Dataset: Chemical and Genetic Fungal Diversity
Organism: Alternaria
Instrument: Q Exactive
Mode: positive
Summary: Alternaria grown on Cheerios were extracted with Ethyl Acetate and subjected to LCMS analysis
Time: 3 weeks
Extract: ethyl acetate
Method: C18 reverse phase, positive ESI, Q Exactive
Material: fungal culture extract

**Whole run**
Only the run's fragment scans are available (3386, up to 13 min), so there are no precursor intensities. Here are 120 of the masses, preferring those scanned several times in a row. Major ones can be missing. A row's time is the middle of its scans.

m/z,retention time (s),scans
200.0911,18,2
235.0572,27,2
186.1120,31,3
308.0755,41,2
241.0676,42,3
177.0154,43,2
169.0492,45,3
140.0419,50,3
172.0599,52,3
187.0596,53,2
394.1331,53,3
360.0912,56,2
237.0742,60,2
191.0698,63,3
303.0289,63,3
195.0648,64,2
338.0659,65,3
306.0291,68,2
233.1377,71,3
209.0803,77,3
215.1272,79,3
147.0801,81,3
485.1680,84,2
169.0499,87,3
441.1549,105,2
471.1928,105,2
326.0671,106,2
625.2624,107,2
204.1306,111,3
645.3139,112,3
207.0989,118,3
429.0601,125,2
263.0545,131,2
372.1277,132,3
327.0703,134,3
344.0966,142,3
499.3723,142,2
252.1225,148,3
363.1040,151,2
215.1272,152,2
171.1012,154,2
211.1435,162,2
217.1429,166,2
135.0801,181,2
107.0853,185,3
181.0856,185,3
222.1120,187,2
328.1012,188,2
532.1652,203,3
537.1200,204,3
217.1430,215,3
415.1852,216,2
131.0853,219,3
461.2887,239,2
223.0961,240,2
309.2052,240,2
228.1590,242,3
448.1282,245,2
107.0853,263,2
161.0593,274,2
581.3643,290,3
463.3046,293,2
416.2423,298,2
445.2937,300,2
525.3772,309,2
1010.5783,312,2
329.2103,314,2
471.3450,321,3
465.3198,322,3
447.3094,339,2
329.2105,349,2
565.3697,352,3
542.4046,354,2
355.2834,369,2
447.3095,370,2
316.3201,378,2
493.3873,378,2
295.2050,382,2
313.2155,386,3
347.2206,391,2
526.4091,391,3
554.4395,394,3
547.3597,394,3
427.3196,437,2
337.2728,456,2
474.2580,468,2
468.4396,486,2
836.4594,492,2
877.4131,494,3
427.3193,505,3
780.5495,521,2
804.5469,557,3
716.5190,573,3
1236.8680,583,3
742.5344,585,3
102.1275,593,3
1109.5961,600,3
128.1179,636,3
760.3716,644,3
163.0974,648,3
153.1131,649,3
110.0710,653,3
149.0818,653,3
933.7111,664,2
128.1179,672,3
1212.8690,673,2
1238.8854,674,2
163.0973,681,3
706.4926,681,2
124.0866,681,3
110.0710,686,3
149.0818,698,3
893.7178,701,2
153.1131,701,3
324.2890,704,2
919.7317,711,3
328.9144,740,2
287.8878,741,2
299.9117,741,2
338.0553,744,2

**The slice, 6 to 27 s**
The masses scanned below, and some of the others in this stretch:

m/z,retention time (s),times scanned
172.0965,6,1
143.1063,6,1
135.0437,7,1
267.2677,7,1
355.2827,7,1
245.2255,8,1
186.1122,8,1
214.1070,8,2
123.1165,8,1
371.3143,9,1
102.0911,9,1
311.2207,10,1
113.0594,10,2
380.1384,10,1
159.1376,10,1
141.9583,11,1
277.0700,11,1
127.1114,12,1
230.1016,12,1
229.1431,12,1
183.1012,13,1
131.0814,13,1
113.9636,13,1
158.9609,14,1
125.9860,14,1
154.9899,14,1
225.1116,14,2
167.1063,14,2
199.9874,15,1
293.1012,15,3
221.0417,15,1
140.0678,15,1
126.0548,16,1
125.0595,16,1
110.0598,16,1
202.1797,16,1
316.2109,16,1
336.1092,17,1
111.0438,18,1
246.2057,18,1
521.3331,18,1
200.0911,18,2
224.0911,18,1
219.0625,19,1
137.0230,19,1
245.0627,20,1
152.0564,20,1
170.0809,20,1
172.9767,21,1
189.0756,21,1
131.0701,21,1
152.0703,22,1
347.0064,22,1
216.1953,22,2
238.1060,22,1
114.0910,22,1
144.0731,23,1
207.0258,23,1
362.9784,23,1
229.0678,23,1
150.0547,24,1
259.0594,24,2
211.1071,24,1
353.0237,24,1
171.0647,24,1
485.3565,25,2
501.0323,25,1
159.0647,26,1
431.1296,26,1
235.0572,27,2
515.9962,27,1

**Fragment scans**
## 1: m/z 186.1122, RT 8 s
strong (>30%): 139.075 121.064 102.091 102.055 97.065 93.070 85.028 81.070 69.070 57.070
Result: Tentative composition C9H16NO3+. A better scan would help confirm this. (p = 0.85).
Annotated peaks: 57.070 C4H9+; 69.070 C5H9+; 81.070 C6H9+; 85.028 C4H5O2+; 93.070 C7H9+; 97.065 C6H9O+; 102.055 C4H8NO2+; 102.091 C5H12NO+; 121.064 C8H9O+; 139.075 C8H11O2+

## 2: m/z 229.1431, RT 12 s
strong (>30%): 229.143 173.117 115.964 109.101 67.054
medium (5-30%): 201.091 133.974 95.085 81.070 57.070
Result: Ion C12H21O4+, likely [M+H]+ of C12H20O4; structure open. (p = 0.80).
Annotated peaks: 57.070 C4H9+; 67.054 C5H7+; 81.070 C6H9+; 95.085 C7H11+; 109.101 C8H13+; 173.117 C9H17O3+; 229.143 C12H21O4+ (precursor)

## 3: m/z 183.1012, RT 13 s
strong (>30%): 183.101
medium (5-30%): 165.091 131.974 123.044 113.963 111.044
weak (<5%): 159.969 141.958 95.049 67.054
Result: Ion C10H15O3+, likely [M+H]+ of C10H14O3; structure open. (p = 0.87).
Annotated peaks: 67.054 C5H7+; 95.049 C6H7O+; 111.044 C6H7O2+; 123.044 C7H7O2+; 165.091 C10H13O2+; 183.101 C10H15O3+ (precursor)

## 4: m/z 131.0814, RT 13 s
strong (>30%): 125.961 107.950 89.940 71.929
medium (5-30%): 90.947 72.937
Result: Tentative composition C5H11N2O2+. A better scan would help confirm this. Some main peaks are unassigned, so the spectrum may be mixed.

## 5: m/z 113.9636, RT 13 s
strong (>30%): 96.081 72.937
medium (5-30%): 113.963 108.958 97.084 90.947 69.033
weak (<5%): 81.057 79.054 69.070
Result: Reads as iron adduct ion (FeC2H4NO+). A better scan would help confirm this. (p = 0.95)

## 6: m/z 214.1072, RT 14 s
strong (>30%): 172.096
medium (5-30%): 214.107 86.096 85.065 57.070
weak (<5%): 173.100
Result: Ion C10H16NO4+, likely [M+H]+ of C10H15NO4; structure open. (p = 0.71).
Annotated peaks: 57.070 C4H9+; 85.065 C5H9O+; 86.096 C5H12N+; 172.096 C8H14NO3+; 214.107 C10H16NO4+ (precursor)

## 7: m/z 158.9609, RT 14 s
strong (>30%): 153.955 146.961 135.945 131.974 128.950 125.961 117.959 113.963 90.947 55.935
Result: Likely inorganic or metal-containing ion. (p = 0.80)

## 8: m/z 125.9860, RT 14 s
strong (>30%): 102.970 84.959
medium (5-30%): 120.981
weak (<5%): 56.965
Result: Reads as calcium adduct ion (CaC3H4NO2+). (p = 0.65)

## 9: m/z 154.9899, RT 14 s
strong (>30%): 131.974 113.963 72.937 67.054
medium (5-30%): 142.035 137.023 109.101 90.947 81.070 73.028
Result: Reads as iron adduct ion (FeC4H7N2O+). (p = 0.95)

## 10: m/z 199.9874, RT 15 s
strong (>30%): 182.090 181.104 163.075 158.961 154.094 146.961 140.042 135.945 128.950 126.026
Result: Reads as iron adduct ion (FeC5H8N2O3+). A better scan would help confirm this. (p = 0.92)

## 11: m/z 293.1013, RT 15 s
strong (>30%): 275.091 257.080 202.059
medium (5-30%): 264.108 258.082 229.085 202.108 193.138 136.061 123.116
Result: [M+H]+ of C15H16O6; probably Altenuene, COc1cc(O)c2c(c1)C1=CC(O)C(O)CC1(C)OC2=O or a near isomer. (p = 0.75).
Annotated peaks: 229.085 C14H13O3+; 257.080 C15H13O4+; 275.091 C15H15O5+
Possible structures for C15H16O6 [M+H]+ (probability): Altenuene, COc1cc(O)c2c(c1)C1=CC(O)C(O)CC1(C)OC2=O 0.46; COc1cc(O)c2c(c1)C1=C(C)CC(O)C(O)C1OC2=O 0.03; something else 0.51

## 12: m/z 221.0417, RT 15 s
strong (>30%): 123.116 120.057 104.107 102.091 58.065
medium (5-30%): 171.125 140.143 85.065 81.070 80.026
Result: Tentative composition C6H14KO6+. This ion alone may not settle the call. Some main peaks are unassigned, so the spectrum may be mixed.

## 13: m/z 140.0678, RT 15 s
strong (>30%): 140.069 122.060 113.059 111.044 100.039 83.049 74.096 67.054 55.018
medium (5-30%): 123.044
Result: Tentative composition C5H11NNaO2+. May be an in-source fragment.

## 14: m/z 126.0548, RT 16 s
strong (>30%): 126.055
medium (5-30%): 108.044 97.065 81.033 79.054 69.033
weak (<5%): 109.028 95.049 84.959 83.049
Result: Ion C6H8NO2+, likely [M+H]+ of C6H7NO2; structure open. (p = 0.96).
Annotated peaks: 69.033 C4H5O+; 81.033 C5H5O+; 83.049 C5H7O+; 108.044 C6H6NO+; 109.028 C6H5O2+; 126.055 C6H8NO2+ (precursor)

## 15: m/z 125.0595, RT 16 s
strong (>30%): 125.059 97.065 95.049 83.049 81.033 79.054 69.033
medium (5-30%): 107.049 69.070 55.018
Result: The ion is C7H9O2+. (p = 1.00).
Annotated peaks: 55.018 C3H3O+; 69.033 C4H5O+; 69.070 C5H9+; 79.054 C6H7+; 81.033 C5H5O+; 83.049 C5H7O+; 95.049 C6H7O+; 97.065 C6H9O+; 107.049 C7H7O+; 125.059 C7H9O2+ (precursor)

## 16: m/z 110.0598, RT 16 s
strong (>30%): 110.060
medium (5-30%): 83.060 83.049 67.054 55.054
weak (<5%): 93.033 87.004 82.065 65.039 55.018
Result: The ion is C6H8NO+. (p = 0.97).
Annotated peaks: 55.018 C3H3O+; 55.054 C4H7+; 65.039 C5H5+; 67.054 C5H7+; 82.065 C5H8N+; 83.049 C5H7O+; 93.033 C6H5O+; 110.060 C6H8NO+ (precursor)

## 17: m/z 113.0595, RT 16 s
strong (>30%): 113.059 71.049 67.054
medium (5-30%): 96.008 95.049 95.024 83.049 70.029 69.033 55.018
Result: The ion is C6H9O2+. (p = 1.00).
Annotated peaks: 55.018 C3H3O+; 67.054 C5H7+; 69.033 C4H5O+; 71.049 C4H7O+; 83.049 C5H7O+; 95.049 C6H7O+; 113.059 C6H9O2+ (precursor)

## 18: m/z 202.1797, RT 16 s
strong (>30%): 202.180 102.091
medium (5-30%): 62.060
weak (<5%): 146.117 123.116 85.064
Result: [M+H]+ of C11H23NO2, probably 4-Hydroxy-1-(2-hydroxyethyl)-2,2,6,6-tetramethylpiperidine, CC1(C)CC(O)CC(C)(C)N1CCO. (p = 0.78).
Annotated peaks: 62.060 C2H8NO+; 85.064 C5H9O+; 102.091 C5H12NO+; 123.116 C9H15+; 146.117 C7H16NO2+; 202.180 C11H24NO2+ (precursor)
Possible structures for C11H23NO2 [M+H]+ (probability): 4-Hydroxy-1-(2-hydroxyethyl)-2,2,6,6-tetramethylpiperidine, CC1(C)CC(O)CC(C)(C)N1CCO 0.78; 1-(2-hydroxyethyl)-2,2,5,6-tetramethylpiperidin-4-ol, CC1C(O)CC(C)(C)N(CCO)C1C 0.04; 1-(2-hydroxyethyl)-2,2,5,5-tetramethylpiperidin-4-ol, CC1(C)CN(CCO)C(C)(C)CC1O 0.04; something else 0.14

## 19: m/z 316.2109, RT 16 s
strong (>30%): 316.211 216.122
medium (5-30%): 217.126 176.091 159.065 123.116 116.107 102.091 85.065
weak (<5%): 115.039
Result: [M+H]+ of C16H29NO5; best candidate, uncertain: COC(=O)CCC(=O)OCCN1C(C)(C)CC(O)CC1(C)C. (p = 0.65).
Annotated peaks: 85.065 C5H9O+; 102.091 C5H12NO+; 115.039 C5H7O3+; 116.107 C6H14NO+; 123.116 C9H15+; 159.065 C7H11O4+; 176.091 C7H14NO4+; 216.122 C10H18NO4+; 316.211 C16H30NO5+ (precursor)
Possible structures for C16H29NO5 [M+H]+ (probability): COC(=O)CCC(=O)OCCN1C(C)(C)CC(O)CC1(C)C 0.65; C=C(CC(=O)OC)OOCCN1C(C)(C)CC(O)CC1(C)C 0.06; COC(=O)CCC(=O)OCCN1C(C)(C)CCC(O)C1(C)C 0.03; something else 0.26

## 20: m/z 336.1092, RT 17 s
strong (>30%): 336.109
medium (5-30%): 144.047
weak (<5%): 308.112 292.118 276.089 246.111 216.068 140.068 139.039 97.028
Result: Losses from the precursor: C2H4O2 to 276.089. By mass alone: 139.039 C7H7O3+, 97.028 C5H5O2+.

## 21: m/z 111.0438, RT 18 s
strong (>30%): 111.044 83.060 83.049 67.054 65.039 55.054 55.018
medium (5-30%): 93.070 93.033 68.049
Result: The ion is C6H7O2+. (p = 0.98).
Annotated peaks: 55.018 C3H3O+; 55.054 C4H7+; 65.039 C5H5+; 67.054 C5H7+; 83.049 C5H7O+; 93.033 C6H5O+; 111.044 C6H7O2+ (precursor)

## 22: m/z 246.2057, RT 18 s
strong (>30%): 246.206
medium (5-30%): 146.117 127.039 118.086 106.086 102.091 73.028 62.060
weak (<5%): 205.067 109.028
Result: Tentative composition C13H28NO3+. (p = 0.77).
Annotated peaks: 62.060 C2H8NO+; 73.028 C3H5O2+; 102.091 C5H12NO+; 106.086 C4H12NO2+; 118.086 C5H12NO2+; 146.117 C7H16NO2+; 246.206 C13H28NO3+ (precursor)
Possible structures for C13H27NO3 [M+H]+ (probability): CC1(C)CC(O)CC(C)(C)N1CCOCCO (in silico) 0.13; CC1CC(C)C(CN(CCO)CCO)C(O)C1 0.04; something else 0.83

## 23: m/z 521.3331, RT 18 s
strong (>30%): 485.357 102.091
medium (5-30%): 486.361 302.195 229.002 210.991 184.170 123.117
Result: Tentative composition C30H46N2NaO4+. This ion alone may not settle the call. (p = 0.81).
Annotated peaks: 102.091 C5H12NO+; 123.117 C9H15+; 184.170 C11H22NO+; 302.195 C16H27N2NaO2+•

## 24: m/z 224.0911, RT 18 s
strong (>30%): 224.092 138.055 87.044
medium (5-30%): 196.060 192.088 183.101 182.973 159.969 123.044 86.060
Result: Tentative composition C11H14NO4+. This ion alone may not settle the call. (p = 0.67).
Annotated peaks: 86.060 C4H8NO+; 87.044 C4H7O2+; 123.044 C7H7O2+; 138.055 C7H8NO2+; 196.060 C9H10NO4+; 224.092 C11H14NO4+ (precursor)

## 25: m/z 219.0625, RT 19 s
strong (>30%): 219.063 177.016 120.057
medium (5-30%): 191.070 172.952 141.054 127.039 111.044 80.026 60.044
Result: Ion C10H12NaO4+, likely [M+Na]+ of C10H12O4; structure open. A better scan would help confirm this. (p = 0.74).
Annotated peaks: 80.026 C5H4O+•; 111.044 C6H7O2+; 120.057 C8H8O+•; 127.039 C6H7O3+; 141.054 C7H9O3+; 177.016 C7H6NaO4+; 219.063 C10H12NaO4+ (precursor)

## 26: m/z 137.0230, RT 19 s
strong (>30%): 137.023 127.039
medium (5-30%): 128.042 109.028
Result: The ion is C7H5O3+.

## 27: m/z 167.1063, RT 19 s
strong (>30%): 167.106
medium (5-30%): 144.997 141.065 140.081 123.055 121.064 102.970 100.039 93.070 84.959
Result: The ion is C10H15O2+.

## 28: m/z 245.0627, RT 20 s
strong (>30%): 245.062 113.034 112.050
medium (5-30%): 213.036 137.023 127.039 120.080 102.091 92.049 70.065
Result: By mass alone: 113.034 C4H5N2O2+, 112.050 C4H6N3O+, 92.049 C6H6N+, 70.065 C4H8N+. Formula candidates: C6H9N6O5+, score 0.09.

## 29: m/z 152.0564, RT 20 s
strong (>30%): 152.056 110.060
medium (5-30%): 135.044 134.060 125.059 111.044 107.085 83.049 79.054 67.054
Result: Tentative composition C5H6N5O+.

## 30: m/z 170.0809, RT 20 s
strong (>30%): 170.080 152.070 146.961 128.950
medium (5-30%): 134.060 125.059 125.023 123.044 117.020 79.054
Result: Ion C8H12NO3+, likely [M+H]+ of C8H11NO3; structure open. (p = 0.83).
Annotated peaks: 79.054 C6H7+; 123.044 C7H7O2+; 125.023 C6H5O3+; 125.059 C7H9O2+; 134.060 C8H8NO+; 152.070 C8H10NO2+; 170.080 C8H12NO3+ (precursor)
Possible structures for C8H11NO3 [M+H]+ (probability): Norepinephrine, NCC(O)c1ccc(O)c(O)c1 0.34; pyridoxine, Cc1ncc(CO)c(CO)c1O 0.05; something else 0.61

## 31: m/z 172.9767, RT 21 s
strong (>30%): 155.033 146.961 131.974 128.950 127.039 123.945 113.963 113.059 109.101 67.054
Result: Reads as iron adduct ion (FeC5H6N2Na+). A better scan would help confirm this. (p = 0.93)

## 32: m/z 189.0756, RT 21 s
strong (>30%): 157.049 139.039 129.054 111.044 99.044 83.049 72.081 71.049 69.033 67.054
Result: Losses from the precursor: CH4O to 157.049, C2H4O2 to 129.054. By mass alone: 157.049 C7H9O4+, 129.054 C6H9O3+, 111.044 C6H7O2+, 99.044 C5H7O2+, 83.049 C5H7O+, 71.049 C4H7O+, 69.033 C4H5O+, 67.054 C5H7+.

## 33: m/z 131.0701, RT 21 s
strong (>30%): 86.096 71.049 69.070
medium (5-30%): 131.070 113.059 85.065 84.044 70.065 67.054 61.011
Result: Losses from the precursor: H2O to 113.059, C2H4O2 to 71.049. By mass alone: 113.059 C6H9O2+, 85.065 C5H9O+, 84.044 C4H6NO+, 71.049 C4H7O+, 70.065 C4H8N+, 69.070 C5H9+, 67.054 C5H7+.

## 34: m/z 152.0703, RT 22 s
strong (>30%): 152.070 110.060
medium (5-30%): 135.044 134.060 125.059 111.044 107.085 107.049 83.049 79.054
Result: The ion is C8H10NO2+. (p = 1.00).
Annotated peaks: 79.054 C6H7+; 83.049 C5H7O+; 107.049 C7H7O+; 110.060 C6H8NO+; 111.044 C6H7O2+; 125.059 C7H9O2+; 134.060 C8H8NO+; 135.044 C8H7O2+; 152.070 C8H10NO2+ (precursor)

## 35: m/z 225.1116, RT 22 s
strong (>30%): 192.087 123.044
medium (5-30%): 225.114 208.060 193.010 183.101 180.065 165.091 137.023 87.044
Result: Ion C12H17O4+, likely [M+H]+ of C12H16O4; structure open. (p = 0.79).
Annotated peaks: 87.044 C4H7O2+; 123.044 C7H7O2+; 137.023 C7H5O3+; 165.091 C10H13O2+; 183.101 C10H15O3+; 225.114 C12H17O4+ (precursor)

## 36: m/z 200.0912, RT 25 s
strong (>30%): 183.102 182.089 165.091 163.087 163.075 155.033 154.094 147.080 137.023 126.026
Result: Tentative composition C9H14NO4+.

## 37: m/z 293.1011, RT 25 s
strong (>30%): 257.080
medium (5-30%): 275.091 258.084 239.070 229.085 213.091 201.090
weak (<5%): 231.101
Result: C15H16O6, [M+H]+: Altenuene or an isomer (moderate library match). COc1cc(O)c2c(c1)C1=CC(O)C(O)CC1(C)OC2=O.
Annotated peaks: 201.090 C13H13O2+; 213.091 C14H13O2+; 229.085 C14H13O3+; 231.101 C14H15O3+; 239.070 C15H11O3+; 257.080 C15H13O4+; 275.091 C15H15O5+

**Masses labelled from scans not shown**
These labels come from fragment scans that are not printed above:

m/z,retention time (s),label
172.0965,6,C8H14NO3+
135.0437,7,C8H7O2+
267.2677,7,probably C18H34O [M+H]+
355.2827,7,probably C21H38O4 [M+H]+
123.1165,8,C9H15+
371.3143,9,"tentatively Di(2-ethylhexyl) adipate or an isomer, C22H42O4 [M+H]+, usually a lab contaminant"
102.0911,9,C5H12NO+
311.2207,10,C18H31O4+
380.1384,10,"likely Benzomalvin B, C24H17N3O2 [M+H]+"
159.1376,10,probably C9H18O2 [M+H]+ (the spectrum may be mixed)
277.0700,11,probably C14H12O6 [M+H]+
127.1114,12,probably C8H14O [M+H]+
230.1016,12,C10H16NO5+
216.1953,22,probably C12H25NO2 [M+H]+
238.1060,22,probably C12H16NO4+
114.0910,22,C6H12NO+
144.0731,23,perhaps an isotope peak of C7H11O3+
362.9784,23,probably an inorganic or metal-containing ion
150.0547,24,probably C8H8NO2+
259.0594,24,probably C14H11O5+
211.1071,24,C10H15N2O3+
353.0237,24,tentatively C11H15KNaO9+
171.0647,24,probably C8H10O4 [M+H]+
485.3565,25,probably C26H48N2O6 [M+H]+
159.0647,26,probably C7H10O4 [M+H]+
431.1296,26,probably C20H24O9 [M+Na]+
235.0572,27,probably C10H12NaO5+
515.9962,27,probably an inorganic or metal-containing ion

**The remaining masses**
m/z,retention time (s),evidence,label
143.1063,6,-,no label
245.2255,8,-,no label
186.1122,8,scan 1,tentatively C9H16NO3+
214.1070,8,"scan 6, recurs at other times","probably C10H15NO4 [M+H]+ (perhaps background, or a peak's tail)"
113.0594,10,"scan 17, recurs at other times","C6H9O2+ (perhaps background, or a peak's tail)"
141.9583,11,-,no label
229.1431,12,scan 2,probably C12H20O4 [M+H]+
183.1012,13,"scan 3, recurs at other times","probably C10H14O3 [M+H]+ (perhaps background, or a peak's tail)"
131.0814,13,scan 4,tentatively C5H11N2O2+ (the spectrum may be mixed)
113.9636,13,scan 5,probably an iron adduct ion
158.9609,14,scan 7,probably an inorganic or metal-containing ion
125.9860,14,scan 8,probably a calcium adduct ion
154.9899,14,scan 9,probably an iron adduct ion
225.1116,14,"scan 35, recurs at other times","probably C12H16O4 [M+H]+ (perhaps background, or a peak's tail)"
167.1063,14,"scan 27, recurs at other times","probably C10H15O2+ (perhaps background, or a peak's tail)"
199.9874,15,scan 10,probably an iron adduct ion
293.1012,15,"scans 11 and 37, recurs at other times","likely Altenuene or an isomer, C15H16O6 [M+H]+ (perhaps background, or a peak's tail)"
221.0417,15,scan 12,tentatively C6H14KO6+ (the spectrum may be mixed)
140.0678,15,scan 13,tentatively C5H11NNaO2+
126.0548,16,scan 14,probably C6H7NO2 [M+H]+
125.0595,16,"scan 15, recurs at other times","C7H9O2+ (perhaps background, or a peak's tail)"
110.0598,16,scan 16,C6H8NO+
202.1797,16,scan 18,"likely 4-Hydroxy-1-(2-hydroxyethyl)-2,2,6,6-tetramethylpiperidine, C11H23NO2 [M+H]+, usually a lab contaminant"
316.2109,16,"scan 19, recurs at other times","tentatively COC(=O)CCC(=O)OCCN1C(C)(C)CC(O)CC1(C)C, C16H29NO5 [M+H]+, usually a lab contaminant (perhaps background, or a peak's tail)"
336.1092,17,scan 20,no label
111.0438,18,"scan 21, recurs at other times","C6H7O2+ (perhaps background, or a peak's tail)"
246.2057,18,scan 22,tentatively C13H28NO3+
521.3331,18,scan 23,tentatively C30H46N2NaO4+
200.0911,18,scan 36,tentatively C9H14NO4+
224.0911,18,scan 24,tentatively C11H14NO4+
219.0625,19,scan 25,probably C10H12O4 [M+Na]+
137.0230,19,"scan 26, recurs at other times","probably C7H5O3+ (perhaps background, or a peak's tail)"
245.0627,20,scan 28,no label
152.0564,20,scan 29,tentatively C5H6N5O+
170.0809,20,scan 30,probably C8H11NO3 [M+H]+
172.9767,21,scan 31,probably an iron adduct ion
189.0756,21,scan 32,no label
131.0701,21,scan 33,no label
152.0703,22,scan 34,C8H10NO2+
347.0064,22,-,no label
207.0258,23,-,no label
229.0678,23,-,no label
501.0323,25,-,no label